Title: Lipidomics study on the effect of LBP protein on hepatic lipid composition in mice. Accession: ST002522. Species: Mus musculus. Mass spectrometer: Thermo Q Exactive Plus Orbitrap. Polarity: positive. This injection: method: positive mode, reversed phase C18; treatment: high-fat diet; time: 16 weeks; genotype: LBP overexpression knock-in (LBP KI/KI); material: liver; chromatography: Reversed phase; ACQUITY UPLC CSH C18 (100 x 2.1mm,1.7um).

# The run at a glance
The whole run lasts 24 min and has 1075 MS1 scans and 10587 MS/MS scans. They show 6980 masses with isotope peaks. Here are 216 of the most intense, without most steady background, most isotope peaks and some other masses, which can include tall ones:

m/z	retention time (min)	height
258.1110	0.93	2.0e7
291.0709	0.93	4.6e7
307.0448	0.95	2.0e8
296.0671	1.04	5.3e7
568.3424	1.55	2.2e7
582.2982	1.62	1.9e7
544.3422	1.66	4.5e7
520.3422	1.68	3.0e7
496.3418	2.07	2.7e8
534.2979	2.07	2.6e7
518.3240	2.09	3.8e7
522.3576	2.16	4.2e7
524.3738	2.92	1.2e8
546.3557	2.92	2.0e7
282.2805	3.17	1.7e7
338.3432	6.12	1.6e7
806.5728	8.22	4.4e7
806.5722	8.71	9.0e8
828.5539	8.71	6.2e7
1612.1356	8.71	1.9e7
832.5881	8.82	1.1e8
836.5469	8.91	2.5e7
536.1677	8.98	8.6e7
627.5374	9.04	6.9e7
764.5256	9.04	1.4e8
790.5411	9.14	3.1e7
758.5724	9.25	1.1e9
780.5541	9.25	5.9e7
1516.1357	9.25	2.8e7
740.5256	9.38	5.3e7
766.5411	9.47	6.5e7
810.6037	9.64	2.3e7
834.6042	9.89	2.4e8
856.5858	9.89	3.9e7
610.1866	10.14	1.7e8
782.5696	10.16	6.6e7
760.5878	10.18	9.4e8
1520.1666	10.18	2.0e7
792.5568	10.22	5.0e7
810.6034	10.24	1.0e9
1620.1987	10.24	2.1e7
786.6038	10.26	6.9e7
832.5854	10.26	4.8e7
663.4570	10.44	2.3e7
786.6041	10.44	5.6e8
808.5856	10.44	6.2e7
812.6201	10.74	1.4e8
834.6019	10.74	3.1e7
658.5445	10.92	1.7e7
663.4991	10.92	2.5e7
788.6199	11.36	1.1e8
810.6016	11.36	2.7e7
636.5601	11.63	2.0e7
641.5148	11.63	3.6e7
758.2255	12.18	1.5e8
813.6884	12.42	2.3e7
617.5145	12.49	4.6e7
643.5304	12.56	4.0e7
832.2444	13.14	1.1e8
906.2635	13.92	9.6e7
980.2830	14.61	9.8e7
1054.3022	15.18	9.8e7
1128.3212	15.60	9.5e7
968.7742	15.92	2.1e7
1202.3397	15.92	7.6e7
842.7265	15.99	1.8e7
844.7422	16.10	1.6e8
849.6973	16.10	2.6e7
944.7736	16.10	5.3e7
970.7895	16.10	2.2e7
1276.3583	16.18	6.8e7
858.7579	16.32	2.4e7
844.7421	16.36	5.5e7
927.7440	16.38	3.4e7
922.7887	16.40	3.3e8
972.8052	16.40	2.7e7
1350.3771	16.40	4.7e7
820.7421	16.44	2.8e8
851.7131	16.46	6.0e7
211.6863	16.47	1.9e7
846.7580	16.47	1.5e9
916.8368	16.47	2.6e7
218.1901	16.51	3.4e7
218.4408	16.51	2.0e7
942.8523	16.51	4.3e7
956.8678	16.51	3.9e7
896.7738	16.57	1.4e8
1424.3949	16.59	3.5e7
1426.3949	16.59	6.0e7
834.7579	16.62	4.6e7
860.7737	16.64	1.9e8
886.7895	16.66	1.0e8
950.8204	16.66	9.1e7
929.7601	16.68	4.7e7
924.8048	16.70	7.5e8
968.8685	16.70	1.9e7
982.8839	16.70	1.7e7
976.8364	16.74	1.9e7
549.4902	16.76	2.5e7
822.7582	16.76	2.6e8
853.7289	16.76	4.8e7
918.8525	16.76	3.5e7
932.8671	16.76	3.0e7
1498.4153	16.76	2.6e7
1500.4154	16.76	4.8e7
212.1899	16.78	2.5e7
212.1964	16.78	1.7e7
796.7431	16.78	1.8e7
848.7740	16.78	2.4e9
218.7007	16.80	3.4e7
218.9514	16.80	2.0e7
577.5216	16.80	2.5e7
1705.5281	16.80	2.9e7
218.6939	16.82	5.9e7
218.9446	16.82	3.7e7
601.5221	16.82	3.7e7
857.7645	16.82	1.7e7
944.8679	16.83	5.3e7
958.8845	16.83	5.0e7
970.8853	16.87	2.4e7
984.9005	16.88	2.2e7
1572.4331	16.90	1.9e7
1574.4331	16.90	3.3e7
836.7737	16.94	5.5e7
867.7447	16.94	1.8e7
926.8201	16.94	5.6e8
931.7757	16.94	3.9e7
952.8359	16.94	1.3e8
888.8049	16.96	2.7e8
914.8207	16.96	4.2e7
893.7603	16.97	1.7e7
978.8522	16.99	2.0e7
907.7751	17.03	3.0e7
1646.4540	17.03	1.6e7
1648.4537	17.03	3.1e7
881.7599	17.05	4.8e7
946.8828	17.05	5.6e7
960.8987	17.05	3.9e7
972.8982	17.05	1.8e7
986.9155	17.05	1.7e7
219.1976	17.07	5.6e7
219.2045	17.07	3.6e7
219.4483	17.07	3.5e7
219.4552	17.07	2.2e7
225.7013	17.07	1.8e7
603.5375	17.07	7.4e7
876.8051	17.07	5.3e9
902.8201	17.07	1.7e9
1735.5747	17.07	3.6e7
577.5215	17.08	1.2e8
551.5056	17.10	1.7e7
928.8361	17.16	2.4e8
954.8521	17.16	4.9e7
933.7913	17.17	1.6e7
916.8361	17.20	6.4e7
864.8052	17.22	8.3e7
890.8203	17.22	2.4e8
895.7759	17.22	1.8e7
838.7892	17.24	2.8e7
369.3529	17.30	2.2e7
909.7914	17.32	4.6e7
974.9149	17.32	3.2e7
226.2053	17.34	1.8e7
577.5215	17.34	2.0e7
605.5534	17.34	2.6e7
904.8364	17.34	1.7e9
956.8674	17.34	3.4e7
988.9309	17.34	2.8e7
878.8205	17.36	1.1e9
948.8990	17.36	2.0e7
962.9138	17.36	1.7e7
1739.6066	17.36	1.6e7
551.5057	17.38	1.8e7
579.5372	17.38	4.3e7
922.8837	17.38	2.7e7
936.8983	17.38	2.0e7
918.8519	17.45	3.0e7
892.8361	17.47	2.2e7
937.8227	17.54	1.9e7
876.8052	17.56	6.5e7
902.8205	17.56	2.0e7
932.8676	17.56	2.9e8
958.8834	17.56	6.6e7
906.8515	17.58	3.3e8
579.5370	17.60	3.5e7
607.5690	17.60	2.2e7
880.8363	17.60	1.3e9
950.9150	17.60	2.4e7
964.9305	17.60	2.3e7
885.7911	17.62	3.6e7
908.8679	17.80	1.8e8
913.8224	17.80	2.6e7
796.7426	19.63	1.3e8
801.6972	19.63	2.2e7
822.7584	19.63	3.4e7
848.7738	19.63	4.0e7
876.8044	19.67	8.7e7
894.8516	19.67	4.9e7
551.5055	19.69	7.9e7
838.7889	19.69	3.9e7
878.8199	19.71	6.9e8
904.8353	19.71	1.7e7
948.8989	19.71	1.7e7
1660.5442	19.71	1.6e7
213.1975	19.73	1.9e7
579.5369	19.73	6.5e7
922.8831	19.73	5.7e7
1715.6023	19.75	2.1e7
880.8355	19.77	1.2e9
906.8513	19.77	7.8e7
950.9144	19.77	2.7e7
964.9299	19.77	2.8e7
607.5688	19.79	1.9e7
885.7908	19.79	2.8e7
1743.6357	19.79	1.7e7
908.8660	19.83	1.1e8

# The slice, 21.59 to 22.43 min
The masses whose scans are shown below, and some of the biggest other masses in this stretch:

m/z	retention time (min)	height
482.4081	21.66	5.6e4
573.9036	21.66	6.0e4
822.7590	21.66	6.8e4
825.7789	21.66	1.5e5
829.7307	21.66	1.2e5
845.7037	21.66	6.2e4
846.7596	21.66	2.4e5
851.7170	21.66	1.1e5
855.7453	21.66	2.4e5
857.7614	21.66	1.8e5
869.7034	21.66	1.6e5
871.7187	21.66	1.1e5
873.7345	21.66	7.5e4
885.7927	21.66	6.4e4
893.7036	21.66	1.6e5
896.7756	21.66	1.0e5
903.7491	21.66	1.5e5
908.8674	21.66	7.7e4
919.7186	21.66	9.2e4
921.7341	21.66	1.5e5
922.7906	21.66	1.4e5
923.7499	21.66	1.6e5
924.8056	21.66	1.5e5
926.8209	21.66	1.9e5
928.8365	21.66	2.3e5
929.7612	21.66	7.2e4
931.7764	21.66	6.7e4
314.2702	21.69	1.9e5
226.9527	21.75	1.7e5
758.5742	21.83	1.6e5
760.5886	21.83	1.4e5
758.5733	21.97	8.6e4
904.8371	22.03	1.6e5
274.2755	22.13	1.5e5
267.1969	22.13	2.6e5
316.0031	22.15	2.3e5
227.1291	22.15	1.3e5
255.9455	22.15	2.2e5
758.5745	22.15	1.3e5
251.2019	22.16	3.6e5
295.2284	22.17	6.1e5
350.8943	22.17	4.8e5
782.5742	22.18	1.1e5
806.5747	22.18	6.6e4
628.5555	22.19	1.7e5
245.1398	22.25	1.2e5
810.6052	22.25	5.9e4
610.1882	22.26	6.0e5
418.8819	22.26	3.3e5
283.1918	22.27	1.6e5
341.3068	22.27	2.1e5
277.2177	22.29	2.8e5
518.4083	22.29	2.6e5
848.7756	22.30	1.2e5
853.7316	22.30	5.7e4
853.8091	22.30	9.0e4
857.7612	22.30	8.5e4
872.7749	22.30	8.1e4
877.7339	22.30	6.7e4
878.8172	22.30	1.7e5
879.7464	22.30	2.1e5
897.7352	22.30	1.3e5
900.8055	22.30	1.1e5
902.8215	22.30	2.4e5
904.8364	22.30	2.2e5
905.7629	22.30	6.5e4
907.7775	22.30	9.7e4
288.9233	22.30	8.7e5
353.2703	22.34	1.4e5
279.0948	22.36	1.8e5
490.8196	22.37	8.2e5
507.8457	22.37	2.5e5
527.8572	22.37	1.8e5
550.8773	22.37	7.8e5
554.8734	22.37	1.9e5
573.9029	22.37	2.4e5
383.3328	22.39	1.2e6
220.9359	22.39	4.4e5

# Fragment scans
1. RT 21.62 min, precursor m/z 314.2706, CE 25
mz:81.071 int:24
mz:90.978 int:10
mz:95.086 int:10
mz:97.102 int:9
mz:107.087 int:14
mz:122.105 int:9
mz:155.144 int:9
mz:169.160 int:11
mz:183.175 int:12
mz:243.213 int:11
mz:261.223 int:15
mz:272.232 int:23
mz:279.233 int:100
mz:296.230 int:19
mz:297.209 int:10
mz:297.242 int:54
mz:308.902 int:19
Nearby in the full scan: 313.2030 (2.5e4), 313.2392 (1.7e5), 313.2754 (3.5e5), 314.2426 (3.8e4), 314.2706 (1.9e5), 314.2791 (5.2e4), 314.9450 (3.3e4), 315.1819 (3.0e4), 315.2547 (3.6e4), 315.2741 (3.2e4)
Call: Small ions: 97.102 C7H13+, 95.086 C7H11+, 81.071 C6H9+.

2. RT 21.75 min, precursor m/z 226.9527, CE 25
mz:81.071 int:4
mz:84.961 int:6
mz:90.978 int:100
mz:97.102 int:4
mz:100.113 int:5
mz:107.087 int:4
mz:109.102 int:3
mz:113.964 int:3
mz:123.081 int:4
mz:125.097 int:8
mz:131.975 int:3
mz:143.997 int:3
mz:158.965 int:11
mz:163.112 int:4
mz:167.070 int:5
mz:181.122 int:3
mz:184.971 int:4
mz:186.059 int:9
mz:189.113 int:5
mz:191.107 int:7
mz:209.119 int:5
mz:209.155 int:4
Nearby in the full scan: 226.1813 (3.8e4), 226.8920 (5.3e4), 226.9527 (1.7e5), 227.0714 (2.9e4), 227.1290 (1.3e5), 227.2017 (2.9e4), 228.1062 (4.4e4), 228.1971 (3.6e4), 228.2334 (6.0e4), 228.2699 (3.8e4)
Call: Likely salt cluster ion. This scan alone may not settle the call. Confidence 0.95. The spectrum may be mixed.

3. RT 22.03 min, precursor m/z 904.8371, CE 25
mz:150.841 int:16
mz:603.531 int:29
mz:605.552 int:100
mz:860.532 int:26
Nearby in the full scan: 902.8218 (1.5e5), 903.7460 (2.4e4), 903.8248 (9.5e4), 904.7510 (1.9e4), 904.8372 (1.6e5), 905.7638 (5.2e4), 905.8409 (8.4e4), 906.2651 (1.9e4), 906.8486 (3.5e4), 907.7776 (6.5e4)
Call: Composition C57H110NO6+; not identified further. This scan alone may not settle the call.

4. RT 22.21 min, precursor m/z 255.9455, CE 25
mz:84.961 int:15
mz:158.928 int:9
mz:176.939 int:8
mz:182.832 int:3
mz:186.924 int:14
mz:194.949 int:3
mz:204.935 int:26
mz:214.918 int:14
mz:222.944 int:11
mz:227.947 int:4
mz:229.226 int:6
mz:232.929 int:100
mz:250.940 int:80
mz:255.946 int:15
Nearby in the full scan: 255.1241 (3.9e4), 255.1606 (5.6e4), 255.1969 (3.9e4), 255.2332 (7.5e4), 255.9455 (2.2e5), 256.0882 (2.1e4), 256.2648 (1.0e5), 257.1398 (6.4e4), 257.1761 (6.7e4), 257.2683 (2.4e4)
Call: Likely inorganic or metal-containing ion. Confidence 0.80.

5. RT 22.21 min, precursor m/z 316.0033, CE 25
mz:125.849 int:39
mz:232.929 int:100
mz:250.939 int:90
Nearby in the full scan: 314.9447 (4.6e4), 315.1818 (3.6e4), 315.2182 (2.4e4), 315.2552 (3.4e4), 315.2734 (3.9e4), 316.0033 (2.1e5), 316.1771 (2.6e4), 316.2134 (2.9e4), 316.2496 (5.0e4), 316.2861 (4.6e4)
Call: Likely inorganic or metal-containing ion. This scan alone may not settle the call. Confidence 0.78.

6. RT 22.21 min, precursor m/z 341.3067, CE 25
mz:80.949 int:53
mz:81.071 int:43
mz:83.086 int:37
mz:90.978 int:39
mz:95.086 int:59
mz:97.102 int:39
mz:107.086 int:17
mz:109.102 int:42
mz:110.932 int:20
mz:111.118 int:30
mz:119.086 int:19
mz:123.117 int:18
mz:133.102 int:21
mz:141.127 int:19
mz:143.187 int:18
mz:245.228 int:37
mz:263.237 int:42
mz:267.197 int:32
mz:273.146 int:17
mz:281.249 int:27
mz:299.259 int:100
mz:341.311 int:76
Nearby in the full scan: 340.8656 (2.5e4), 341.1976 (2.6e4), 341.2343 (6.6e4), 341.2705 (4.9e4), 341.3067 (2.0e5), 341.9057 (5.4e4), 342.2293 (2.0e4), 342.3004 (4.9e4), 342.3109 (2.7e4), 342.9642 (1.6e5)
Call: Small ions: 133.102 C10H13+, 119.086 C9H11+, 111.118 C8H15+, 109.102 C8H13+, 107.086 C8H11+, 97.102 C7H13+, 95.086 C7H11+, 83.086 C6H11+, 81.071 C6H9+. The spectrum may be mixed.

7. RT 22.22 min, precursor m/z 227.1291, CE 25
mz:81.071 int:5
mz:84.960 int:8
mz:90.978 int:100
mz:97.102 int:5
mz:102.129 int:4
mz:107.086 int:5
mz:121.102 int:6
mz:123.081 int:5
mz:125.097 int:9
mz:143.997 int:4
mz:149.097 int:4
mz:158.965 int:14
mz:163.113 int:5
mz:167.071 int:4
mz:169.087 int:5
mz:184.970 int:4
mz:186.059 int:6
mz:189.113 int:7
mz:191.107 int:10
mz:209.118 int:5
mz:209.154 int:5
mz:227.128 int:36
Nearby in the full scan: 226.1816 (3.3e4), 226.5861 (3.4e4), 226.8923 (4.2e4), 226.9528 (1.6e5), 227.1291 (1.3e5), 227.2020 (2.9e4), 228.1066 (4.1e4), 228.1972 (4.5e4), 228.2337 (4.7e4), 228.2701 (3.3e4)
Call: Ion formula probably C12H19O4+. Some main peaks are unassigned, so the spectrum may be mixed. The spectrum may be mixed.

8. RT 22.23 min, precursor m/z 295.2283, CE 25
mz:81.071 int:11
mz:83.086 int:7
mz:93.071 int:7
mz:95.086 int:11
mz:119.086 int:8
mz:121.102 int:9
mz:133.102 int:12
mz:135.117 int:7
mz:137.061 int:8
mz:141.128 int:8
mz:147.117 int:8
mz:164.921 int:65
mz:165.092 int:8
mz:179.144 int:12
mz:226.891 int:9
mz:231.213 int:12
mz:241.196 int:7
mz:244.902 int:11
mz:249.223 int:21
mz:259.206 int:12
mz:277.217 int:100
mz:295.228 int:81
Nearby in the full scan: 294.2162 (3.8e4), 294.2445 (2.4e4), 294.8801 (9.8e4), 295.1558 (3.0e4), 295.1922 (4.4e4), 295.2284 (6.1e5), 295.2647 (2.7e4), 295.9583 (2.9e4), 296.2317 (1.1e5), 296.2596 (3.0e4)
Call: Likely formula C18H30O3 ([M+H]+, ion C18H31O3+). Confidence 0.84.
Candidates for C18H30O3 [M+H]+, with the chance of each: 13-(3-oxocyclopenten-1-yl)tridecanoic acid, O=C(O)CCCCCCCCCCCCC1=CC(=O)CC1 0.08 | CCCCCC1=C(CCCCCCCC(=O)O)CCC1=O (in silico) 0.04 | 8-((1R,5S)-2-oxo-5-pentylcyclopent-3-en-1-yl)octanoic acid, CCCCCC1C=CC(=O)C1CCCCCCCC(=O)O 0.04 | not listed 0.84
Annotated peaks: 295.228 = C18H31O3+ precursor | 277.217 = C18H29O2+ (H2O lost) | 249.223 = C17H29O+ (CH2O2 lost) | 231.213 = C17H27+ (CH2O2 + H2O lost) | 179.144 = C12H19O+ (C6H12O2 lost) | 165.092 = C10H13O2+ (C8H18O lost) | 147.117 = C11H15+ (C7H16O3 lost) | 141.128 = C9H17O+ (C9H14O2 lost) | 137.061 = C8H9O2+ (C10H22O lost) | 135.117 = C10H15+ (C8H16O3 lost) | 133.102 = C10H13+ (C8H18O3 lost) | 121.102 = C9H13+ (C9H18O3 lost) | 119.086 = C9H11+ (C9H20O3 lost) | 95.086 = C7H11+ | 93.071 = C7H9+ | 83.086 = C6H11+ | 81.071 = C6H9+

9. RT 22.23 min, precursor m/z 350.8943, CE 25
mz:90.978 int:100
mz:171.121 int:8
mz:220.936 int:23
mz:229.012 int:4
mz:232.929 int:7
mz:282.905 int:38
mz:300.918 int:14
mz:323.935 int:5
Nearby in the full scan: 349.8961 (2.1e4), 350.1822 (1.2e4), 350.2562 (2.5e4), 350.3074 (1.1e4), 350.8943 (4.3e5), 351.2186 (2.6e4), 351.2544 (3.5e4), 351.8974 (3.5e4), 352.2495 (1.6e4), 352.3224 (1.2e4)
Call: Likely inorganic or metal-containing ion. Confidence 0.80.

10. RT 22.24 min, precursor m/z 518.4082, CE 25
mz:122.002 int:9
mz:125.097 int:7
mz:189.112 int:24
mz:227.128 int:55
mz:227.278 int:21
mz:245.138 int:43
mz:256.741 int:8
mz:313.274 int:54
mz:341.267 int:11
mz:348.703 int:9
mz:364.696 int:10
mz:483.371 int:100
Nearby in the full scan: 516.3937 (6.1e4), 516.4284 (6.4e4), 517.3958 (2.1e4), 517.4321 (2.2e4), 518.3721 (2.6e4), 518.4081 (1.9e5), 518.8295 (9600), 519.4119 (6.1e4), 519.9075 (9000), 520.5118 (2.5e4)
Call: Ion formula probably C28H56NO7+. This spectrum alone may not be enough to confirm it.

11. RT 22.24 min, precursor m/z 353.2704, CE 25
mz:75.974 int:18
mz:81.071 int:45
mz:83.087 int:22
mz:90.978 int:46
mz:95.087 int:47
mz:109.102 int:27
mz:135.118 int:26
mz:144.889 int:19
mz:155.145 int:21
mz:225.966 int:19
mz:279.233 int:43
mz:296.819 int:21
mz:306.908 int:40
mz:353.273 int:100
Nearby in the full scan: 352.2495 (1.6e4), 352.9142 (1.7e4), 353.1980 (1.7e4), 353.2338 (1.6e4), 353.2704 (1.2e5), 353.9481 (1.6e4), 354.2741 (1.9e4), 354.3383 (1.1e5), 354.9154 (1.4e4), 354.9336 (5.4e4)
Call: A weak lead: MG 18:3, C21H36O4, [M+H]+. This scan alone may not settle the call. Confidence 0.67.
Annotated peaks: 353.273 = C21H37O4+ precursor | 279.233 = C18H31O2+ (C3H6O2 lost) | 155.145 = C10H19O+ (C11H18O3 lost) | 135.118 = C10H15+ | 109.102 = C8H13+ | 95.087 = C7H11+ | 83.087 = C6H11+ | 81.071 = C6H9+

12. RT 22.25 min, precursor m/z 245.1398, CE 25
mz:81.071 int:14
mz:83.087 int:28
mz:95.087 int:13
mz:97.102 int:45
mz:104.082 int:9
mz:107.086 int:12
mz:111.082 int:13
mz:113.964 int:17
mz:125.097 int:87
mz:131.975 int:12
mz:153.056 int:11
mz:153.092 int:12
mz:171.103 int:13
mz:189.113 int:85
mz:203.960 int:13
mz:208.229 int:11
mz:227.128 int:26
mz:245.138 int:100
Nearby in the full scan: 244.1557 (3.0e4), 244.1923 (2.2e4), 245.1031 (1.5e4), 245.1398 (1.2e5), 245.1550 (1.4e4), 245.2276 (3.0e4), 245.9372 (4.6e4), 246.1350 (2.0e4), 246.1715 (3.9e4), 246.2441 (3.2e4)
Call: Precursor loses C6H10O5 to 83.087. Small ions: 171.103 C9H15O3+, 125.097 C8H13O+, 111.082 C7H11O+, 107.086 C8H11+, 104.082 C3H10N3O+, 97.102 C7H13+, 95.087 C7H11+, 83.087 C6H11+, 81.071 C6H9+.

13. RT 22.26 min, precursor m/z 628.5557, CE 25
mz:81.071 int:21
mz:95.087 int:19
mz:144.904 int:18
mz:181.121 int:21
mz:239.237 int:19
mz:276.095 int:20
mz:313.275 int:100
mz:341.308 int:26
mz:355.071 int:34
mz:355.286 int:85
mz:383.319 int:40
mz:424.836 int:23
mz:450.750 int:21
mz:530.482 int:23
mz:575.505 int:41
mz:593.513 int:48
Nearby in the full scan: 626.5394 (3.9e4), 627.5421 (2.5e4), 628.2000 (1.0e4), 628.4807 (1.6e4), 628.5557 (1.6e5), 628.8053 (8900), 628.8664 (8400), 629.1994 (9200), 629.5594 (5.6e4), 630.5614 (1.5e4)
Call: Composition C37H74NO6+; not identified further.

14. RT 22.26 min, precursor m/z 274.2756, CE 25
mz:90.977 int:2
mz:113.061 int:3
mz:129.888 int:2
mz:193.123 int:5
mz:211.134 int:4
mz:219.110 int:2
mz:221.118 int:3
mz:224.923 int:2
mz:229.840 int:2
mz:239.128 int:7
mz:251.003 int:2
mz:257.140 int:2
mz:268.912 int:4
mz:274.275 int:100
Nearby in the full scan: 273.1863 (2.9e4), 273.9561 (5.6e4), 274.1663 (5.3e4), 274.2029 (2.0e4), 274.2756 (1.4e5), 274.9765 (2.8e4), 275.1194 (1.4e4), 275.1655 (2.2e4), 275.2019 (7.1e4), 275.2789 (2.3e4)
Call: Ion formula probably C16H36NO2+. The spectrum may be mixed.

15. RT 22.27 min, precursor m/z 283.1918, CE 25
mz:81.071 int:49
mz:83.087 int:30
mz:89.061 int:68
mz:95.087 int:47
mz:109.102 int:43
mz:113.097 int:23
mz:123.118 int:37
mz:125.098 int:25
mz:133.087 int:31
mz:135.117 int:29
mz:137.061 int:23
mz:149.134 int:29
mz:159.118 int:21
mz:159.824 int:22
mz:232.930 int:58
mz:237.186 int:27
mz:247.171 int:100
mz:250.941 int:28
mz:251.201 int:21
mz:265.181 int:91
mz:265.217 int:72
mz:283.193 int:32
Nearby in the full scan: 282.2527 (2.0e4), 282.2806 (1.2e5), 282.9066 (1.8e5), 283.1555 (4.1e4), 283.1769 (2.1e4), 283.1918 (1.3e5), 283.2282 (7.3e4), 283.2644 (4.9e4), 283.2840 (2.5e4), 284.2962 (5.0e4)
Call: Likely formula C16H26O4 ([M+H]+, ion C16H27O4+). Confidence 0.75. The spectrum may be mixed.
Annotated peaks: 283.193 = C16H27O4+ precursor | 247.171 = C16H23O2+ (2 H2O lost) | 237.186 = C15H25O2+ (CH2O2 lost) | 149.134 = C11H17+ (C5H10O4 lost) | 137.061 = C8H9O2+ (C8H18O2 lost) | 135.117 = C10H15+ (C6H12O4 lost) | 125.098 = C8H13O+ (C8H14O3 lost) | 123.118 = C9H15+ (C7H12O4 lost) | 113.097 = C7H13O+ (C9H14O3 lost) | 109.102 = C8H13+ (C8H14O4 lost) | 95.087 = C7H11+ (C9H16O4 lost) | 83.087 = C6H11+ | 81.071 = C6H9+

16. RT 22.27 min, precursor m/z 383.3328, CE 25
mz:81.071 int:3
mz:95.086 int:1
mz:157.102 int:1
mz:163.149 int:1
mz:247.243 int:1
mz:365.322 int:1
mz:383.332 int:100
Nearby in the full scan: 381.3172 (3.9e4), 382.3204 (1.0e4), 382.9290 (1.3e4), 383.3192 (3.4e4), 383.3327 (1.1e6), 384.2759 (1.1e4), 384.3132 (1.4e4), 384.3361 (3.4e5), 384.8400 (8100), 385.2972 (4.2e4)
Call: Tentatively 3,5-cholestadien-7-one, CC(C)CCCC(C)C1CCC2C3C(=O)C=C4C=CCCC4(C)C3CCC12C (C27H42O, [M+H]+). Confidence 0.51. Likely class: Steroids and steroid derivatives.
Candidates, with the chance of each: 3,5-cholestadien-7-one, CC(C)CCCC(C)C1CCC2C3C(=O)C=C4C=CCCC4(C)C3CCC12C as [M+H]+ 0.51 | CC(C)CCCC(C)C1CCC2C3=CC=C4CC(=O)CCC4(C)C3CCC21C as [M+H]+ 0.13 | 7-Oxocholesterol, CC(C)CCCC(C)C1CCC2C3C(=O)C=C4CC(O)CCC4(C)C3CCC12C as [M+H-H2O]+ 0.04 | CC(C)CCCC(C)C1CCC2C3C(C=O)=C4C=CCCC4(C)C3CCC12C as [M+H]+ 0.04 | not listed 0.28
Annotated peaks: 383.332 = C27H43O+ precursor | 365.322 = C27H41+ (H2O lost) | 247.243 = C18H31+ (C9H12O lost) | 163.149 = C12H19+ | 157.102 = C12H13+ | 95.086 = C7H11+ | 81.071 = C6H9+

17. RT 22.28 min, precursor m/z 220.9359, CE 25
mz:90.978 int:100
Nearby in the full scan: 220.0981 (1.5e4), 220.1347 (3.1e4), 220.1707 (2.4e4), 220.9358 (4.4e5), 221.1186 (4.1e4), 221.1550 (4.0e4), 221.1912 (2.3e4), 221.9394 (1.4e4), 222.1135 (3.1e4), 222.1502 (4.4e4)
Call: Likely inorganic or metal-containing ion. Confidence 0.65.

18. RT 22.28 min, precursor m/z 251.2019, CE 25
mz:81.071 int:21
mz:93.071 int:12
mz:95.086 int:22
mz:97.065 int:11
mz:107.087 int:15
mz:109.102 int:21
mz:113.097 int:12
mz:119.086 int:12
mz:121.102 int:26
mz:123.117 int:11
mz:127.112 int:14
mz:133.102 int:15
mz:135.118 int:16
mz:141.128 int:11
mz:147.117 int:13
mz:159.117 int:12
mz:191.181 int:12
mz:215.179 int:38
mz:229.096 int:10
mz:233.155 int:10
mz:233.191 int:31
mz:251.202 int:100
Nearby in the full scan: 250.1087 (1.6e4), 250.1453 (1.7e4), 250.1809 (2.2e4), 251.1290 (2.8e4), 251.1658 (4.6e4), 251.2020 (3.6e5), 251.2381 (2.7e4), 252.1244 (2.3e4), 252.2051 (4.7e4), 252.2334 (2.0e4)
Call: Composition C16H27O2+; not identified further. Confidence 1.00.
Annotated peaks: 251.202 = C16H27O2+ precursor | 233.191 = C16H25O+ (H2O lost) | 191.181 = C14H23+ (C2H4O2 lost) | 147.117 = C11H15+ (C5H12O2 lost) | 141.128 = C9H17O+ (C7H10O lost) | 135.118 = C10H15+ (C6H12O2 lost) | 133.102 = C10H13+ (C6H14O2 lost) | 127.112 = C8H15O+ (C8H12O lost) | 123.117 = C9H15+ (C7H12O2 lost) | 121.102 = C9H13+ (C7H14O2 lost) | 119.086 = C9H11+ (C7H16O2 lost) | 113.097 = C7H13O+ (C9H14O lost) | 109.102 = C8H13+ (C8H14O2 lost) | 107.087 = C8H11+ (C8H16O2 lost) | 97.065 = C6H9O+ (C10H18O lost) | 95.086 = C7H11+ (C9H16O2 lost) | 93.071 = C7H9+ (C9H18O2 lost) | 81.071 = C6H9+ (C10H18O2 lost)

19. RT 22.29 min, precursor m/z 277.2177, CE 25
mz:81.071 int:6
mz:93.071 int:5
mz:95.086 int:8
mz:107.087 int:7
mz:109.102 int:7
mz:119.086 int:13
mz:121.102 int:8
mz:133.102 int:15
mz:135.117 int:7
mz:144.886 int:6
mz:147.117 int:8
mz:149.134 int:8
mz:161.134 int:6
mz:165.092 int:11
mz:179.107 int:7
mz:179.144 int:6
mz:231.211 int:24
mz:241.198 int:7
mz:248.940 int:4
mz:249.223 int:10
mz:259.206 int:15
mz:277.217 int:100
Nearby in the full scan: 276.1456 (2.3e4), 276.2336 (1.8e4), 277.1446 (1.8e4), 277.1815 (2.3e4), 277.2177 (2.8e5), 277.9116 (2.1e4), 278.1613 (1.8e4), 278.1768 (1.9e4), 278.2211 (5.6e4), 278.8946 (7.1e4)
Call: Composition C18H29O2+; not identified further. Confidence 1.00.
Annotated peaks: 277.217 = C18H29O2+ precursor | 249.223 = C17H29O+ (CO lost) | 241.198 = C18H25+ (2 H2O lost) | 179.144 = C12H19O+ (C6H10O lost) | 179.107 = C11H15O2+ (C7H14 lost) | 165.092 = C10H13O2+ (C8H16 lost) | 161.134 = C12H17+ (C6H12O2 lost) | 149.134 = C11H17+ (C7H12O2 lost) | 147.117 = C11H15+ (C7H14O2 lost) | 135.117 = C10H15+ (C8H14O2 lost) | 133.102 = C10H13+ (C8H16O2 lost) | 121.102 = C9H13+ (C9H16O2 lost) | 119.086 = C9H11+ (C9H18O2 lost) | 109.102 = C8H13+ (C10H16O2 lost) | 107.087 = C8H11+ (C10H18O2 lost) | 95.086 = C7H11+ (C11H18O2 lost) | 93.071 = C7H9+ (C11H20O2 lost) | 81.071 = C6H9+ (C12H20O2 lost)

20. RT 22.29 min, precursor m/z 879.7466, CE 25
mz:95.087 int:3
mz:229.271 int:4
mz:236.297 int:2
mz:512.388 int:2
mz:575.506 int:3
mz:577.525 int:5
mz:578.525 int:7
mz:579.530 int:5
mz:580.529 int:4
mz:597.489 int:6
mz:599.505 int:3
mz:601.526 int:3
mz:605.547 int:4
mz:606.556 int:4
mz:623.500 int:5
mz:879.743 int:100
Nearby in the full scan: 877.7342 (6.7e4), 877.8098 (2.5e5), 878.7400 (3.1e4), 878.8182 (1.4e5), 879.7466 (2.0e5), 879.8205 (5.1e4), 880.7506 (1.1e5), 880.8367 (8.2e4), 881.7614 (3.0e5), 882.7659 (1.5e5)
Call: Composition C55H100NaO6+; not identified further. This scan alone may not settle the call.

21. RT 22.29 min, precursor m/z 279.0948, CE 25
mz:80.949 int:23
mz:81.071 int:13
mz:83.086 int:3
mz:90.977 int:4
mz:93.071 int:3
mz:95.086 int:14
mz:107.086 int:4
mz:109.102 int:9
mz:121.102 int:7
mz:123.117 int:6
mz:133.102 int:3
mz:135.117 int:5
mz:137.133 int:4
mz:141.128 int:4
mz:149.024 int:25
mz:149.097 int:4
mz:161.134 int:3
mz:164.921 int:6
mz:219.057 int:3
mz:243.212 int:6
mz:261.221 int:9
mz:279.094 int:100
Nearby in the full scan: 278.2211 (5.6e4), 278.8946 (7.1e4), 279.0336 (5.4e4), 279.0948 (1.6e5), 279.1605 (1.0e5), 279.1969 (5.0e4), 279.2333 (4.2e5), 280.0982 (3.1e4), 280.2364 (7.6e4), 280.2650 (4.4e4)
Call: Small ions: 95.086 C7H11+, 93.071 C7H9+, 83.086 C6H11+, 81.071 C6H9+. The spectrum may be mixed.

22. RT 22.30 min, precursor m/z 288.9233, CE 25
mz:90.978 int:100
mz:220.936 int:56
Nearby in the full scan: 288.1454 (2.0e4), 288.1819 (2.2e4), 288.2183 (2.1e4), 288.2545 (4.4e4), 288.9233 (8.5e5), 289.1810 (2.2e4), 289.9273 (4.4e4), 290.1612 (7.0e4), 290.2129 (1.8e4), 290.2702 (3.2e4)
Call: Likely inorganic or metal-containing ion. Confidence 0.65.

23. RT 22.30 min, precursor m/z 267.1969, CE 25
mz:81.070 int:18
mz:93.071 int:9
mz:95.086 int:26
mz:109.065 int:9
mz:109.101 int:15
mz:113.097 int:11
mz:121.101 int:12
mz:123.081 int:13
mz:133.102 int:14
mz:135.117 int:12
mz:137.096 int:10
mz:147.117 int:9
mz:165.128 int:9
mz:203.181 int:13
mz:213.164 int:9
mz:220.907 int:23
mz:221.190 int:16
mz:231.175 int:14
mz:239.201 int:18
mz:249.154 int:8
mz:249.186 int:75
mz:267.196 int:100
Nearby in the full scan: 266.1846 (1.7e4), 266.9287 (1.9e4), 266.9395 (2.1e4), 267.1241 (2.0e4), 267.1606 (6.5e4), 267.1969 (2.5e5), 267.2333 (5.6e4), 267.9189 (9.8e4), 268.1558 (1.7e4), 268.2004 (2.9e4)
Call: Composition C16H27O3+; not identified further. Confidence 1.00.
Annotated peaks: 267.196 = C16H27O3+ precursor | 203.181 = C15H23+ (CH2O2 + H2O lost) | 165.128 = C11H17O+ (C5H10O2 lost) | 135.117 = C10H15+ (C6H12O3 lost) | 133.102 = C10H13+ (C6H14O3 lost) | 123.081 = C8H11O+ (C8H16O2 lost) | 121.101 = C9H13+ (C7H14O3 lost) | 113.097 = C7H13O+ (C9H14O2 lost) | 109.101 = C8H13+ (C8H14O3 lost) | 109.065 = C7H9O+ (C9H18O2 lost) | 95.086 = C7H11+ (C9H16O3 lost) | 93.071 = C7H9+ (C9H18O3 lost) | 81.070 = C6H9+ (C10H18O3 lost)

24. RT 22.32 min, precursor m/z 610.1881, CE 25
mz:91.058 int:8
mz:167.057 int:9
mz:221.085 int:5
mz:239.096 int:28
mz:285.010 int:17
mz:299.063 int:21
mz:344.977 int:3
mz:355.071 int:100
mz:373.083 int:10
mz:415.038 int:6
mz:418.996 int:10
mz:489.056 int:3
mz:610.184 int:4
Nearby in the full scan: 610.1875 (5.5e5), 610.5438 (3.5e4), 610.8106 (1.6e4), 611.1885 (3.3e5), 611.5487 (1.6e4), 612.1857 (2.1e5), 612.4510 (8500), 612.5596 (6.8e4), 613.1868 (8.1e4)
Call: Likely siloxane background ion. Confidence 0.95.

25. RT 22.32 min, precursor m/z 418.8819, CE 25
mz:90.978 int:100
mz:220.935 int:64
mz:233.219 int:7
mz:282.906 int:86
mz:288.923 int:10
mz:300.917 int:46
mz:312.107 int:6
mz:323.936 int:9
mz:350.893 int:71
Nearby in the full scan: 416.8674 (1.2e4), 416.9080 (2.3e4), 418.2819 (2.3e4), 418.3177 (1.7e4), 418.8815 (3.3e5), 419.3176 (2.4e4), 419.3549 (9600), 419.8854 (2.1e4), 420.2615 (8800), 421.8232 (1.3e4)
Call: Likely inorganic or metal-containing ion. Confidence 0.80.

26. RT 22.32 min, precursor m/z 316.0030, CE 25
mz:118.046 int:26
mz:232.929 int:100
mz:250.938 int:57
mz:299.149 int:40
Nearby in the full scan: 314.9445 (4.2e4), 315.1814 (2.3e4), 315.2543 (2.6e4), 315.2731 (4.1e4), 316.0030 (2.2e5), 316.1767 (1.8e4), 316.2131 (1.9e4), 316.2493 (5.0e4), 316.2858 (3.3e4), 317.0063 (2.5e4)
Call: Likely inorganic or metal-containing ion. Confidence 0.80.

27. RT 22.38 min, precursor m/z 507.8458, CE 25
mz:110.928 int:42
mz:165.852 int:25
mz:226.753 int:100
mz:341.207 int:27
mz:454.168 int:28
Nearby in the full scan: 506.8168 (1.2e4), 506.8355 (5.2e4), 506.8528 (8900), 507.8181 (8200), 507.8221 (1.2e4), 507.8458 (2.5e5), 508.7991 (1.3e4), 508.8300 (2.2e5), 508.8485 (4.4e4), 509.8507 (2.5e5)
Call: Likely inorganic or metal-containing ion. Confidence 0.65.

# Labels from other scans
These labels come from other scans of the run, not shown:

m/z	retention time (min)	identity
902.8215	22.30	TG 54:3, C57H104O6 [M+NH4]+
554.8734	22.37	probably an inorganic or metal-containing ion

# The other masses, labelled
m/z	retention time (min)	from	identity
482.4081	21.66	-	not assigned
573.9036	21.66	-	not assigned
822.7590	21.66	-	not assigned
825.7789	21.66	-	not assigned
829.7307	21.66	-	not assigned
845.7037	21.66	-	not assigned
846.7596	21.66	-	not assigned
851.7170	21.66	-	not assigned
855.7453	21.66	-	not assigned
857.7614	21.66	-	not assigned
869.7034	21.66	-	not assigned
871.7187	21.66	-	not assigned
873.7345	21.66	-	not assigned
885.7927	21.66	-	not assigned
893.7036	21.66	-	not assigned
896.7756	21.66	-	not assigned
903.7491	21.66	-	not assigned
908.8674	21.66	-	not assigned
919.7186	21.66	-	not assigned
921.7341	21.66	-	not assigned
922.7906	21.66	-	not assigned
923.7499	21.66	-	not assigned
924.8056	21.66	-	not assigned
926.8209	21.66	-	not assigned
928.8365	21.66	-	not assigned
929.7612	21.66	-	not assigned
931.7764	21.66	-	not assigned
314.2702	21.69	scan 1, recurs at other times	not assigned (perhaps background, or a peak's tail)
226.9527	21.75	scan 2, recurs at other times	probably a salt cluster ion (perhaps background, or a peak's tail)
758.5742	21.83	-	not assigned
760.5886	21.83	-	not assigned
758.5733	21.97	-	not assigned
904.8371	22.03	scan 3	probably C57H110NO6+
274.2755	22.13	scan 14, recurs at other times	tentatively C16H36NO2+ (the spectrum may be mixed) (perhaps background, or a peak's tail)
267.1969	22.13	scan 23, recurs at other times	C16H27O3+ (perhaps background, or a peak's tail)
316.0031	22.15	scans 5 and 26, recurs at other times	probably an inorganic or metal-containing ion (perhaps background, or a peak's tail)
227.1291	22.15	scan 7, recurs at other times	tentatively C12H19O4+ (the spectrum may be mixed) (perhaps background, or a peak's tail)
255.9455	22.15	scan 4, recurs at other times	probably an inorganic or metal-containing ion (perhaps background, or a peak's tail)
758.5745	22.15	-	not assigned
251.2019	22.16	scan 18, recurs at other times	C16H27O2+ (perhaps background, or a peak's tail)
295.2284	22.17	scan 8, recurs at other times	probably C18H30O3 [M+H]+ (perhaps background, or a peak's tail)
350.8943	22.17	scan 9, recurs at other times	probably an inorganic or metal-containing ion (perhaps background, or a peak's tail)
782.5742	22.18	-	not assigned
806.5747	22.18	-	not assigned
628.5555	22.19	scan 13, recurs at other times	probably C37H74NO6+ (perhaps background, or a peak's tail)
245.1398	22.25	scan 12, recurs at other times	not assigned (perhaps background, or a peak's tail)
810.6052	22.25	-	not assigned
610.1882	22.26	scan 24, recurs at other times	probably a siloxane background ion (perhaps background, or a peak's tail)
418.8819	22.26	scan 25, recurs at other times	probably an inorganic or metal-containing ion (perhaps background, or a peak's tail)
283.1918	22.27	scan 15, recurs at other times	probably C16H26O4 [M+H]+ (the spectrum may be mixed) (perhaps background, or a peak's tail)
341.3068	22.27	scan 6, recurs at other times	not assigned (perhaps background, or a peak's tail)
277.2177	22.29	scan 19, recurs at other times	C18H29O2+ (perhaps background, or a peak's tail)
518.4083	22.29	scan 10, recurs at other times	tentatively C28H56NO7+ (perhaps background, or a peak's tail)
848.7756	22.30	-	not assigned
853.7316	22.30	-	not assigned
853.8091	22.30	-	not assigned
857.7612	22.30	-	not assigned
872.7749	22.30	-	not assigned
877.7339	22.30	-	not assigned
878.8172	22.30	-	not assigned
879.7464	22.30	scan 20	probably C55H100NaO6+
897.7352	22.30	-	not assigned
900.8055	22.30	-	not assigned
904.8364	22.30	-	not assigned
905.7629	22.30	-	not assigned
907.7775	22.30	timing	probably [M+Na]+ of the molecule that gives 902.8215 (TG 54:3)
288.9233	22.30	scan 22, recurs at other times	probably an inorganic or metal-containing ion (perhaps background, or a peak's tail)
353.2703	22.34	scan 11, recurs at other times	tentatively MG 18:3, C21H36O4 [M+H]+ (perhaps background, or a peak's tail)
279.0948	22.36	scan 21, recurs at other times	not assigned (perhaps background, or a peak's tail)
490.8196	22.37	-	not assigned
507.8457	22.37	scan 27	probably an inorganic or metal-containing ion
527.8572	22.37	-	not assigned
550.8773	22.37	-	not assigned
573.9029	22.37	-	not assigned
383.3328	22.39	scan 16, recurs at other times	tentatively 3,5-cholestadien-7-one, C27H42O [M+H]+ (perhaps background, or a peak's tail)
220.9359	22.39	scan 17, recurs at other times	probably an inorganic or metal-containing ion (perhaps background, or a peak's tail)

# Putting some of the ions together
- At 22.30 min, 2 masses probably come from one molecule, TG 54:3 (C57H104O6): 902.8215 [M+NH4]+ and 907.7775 [M+Na]+.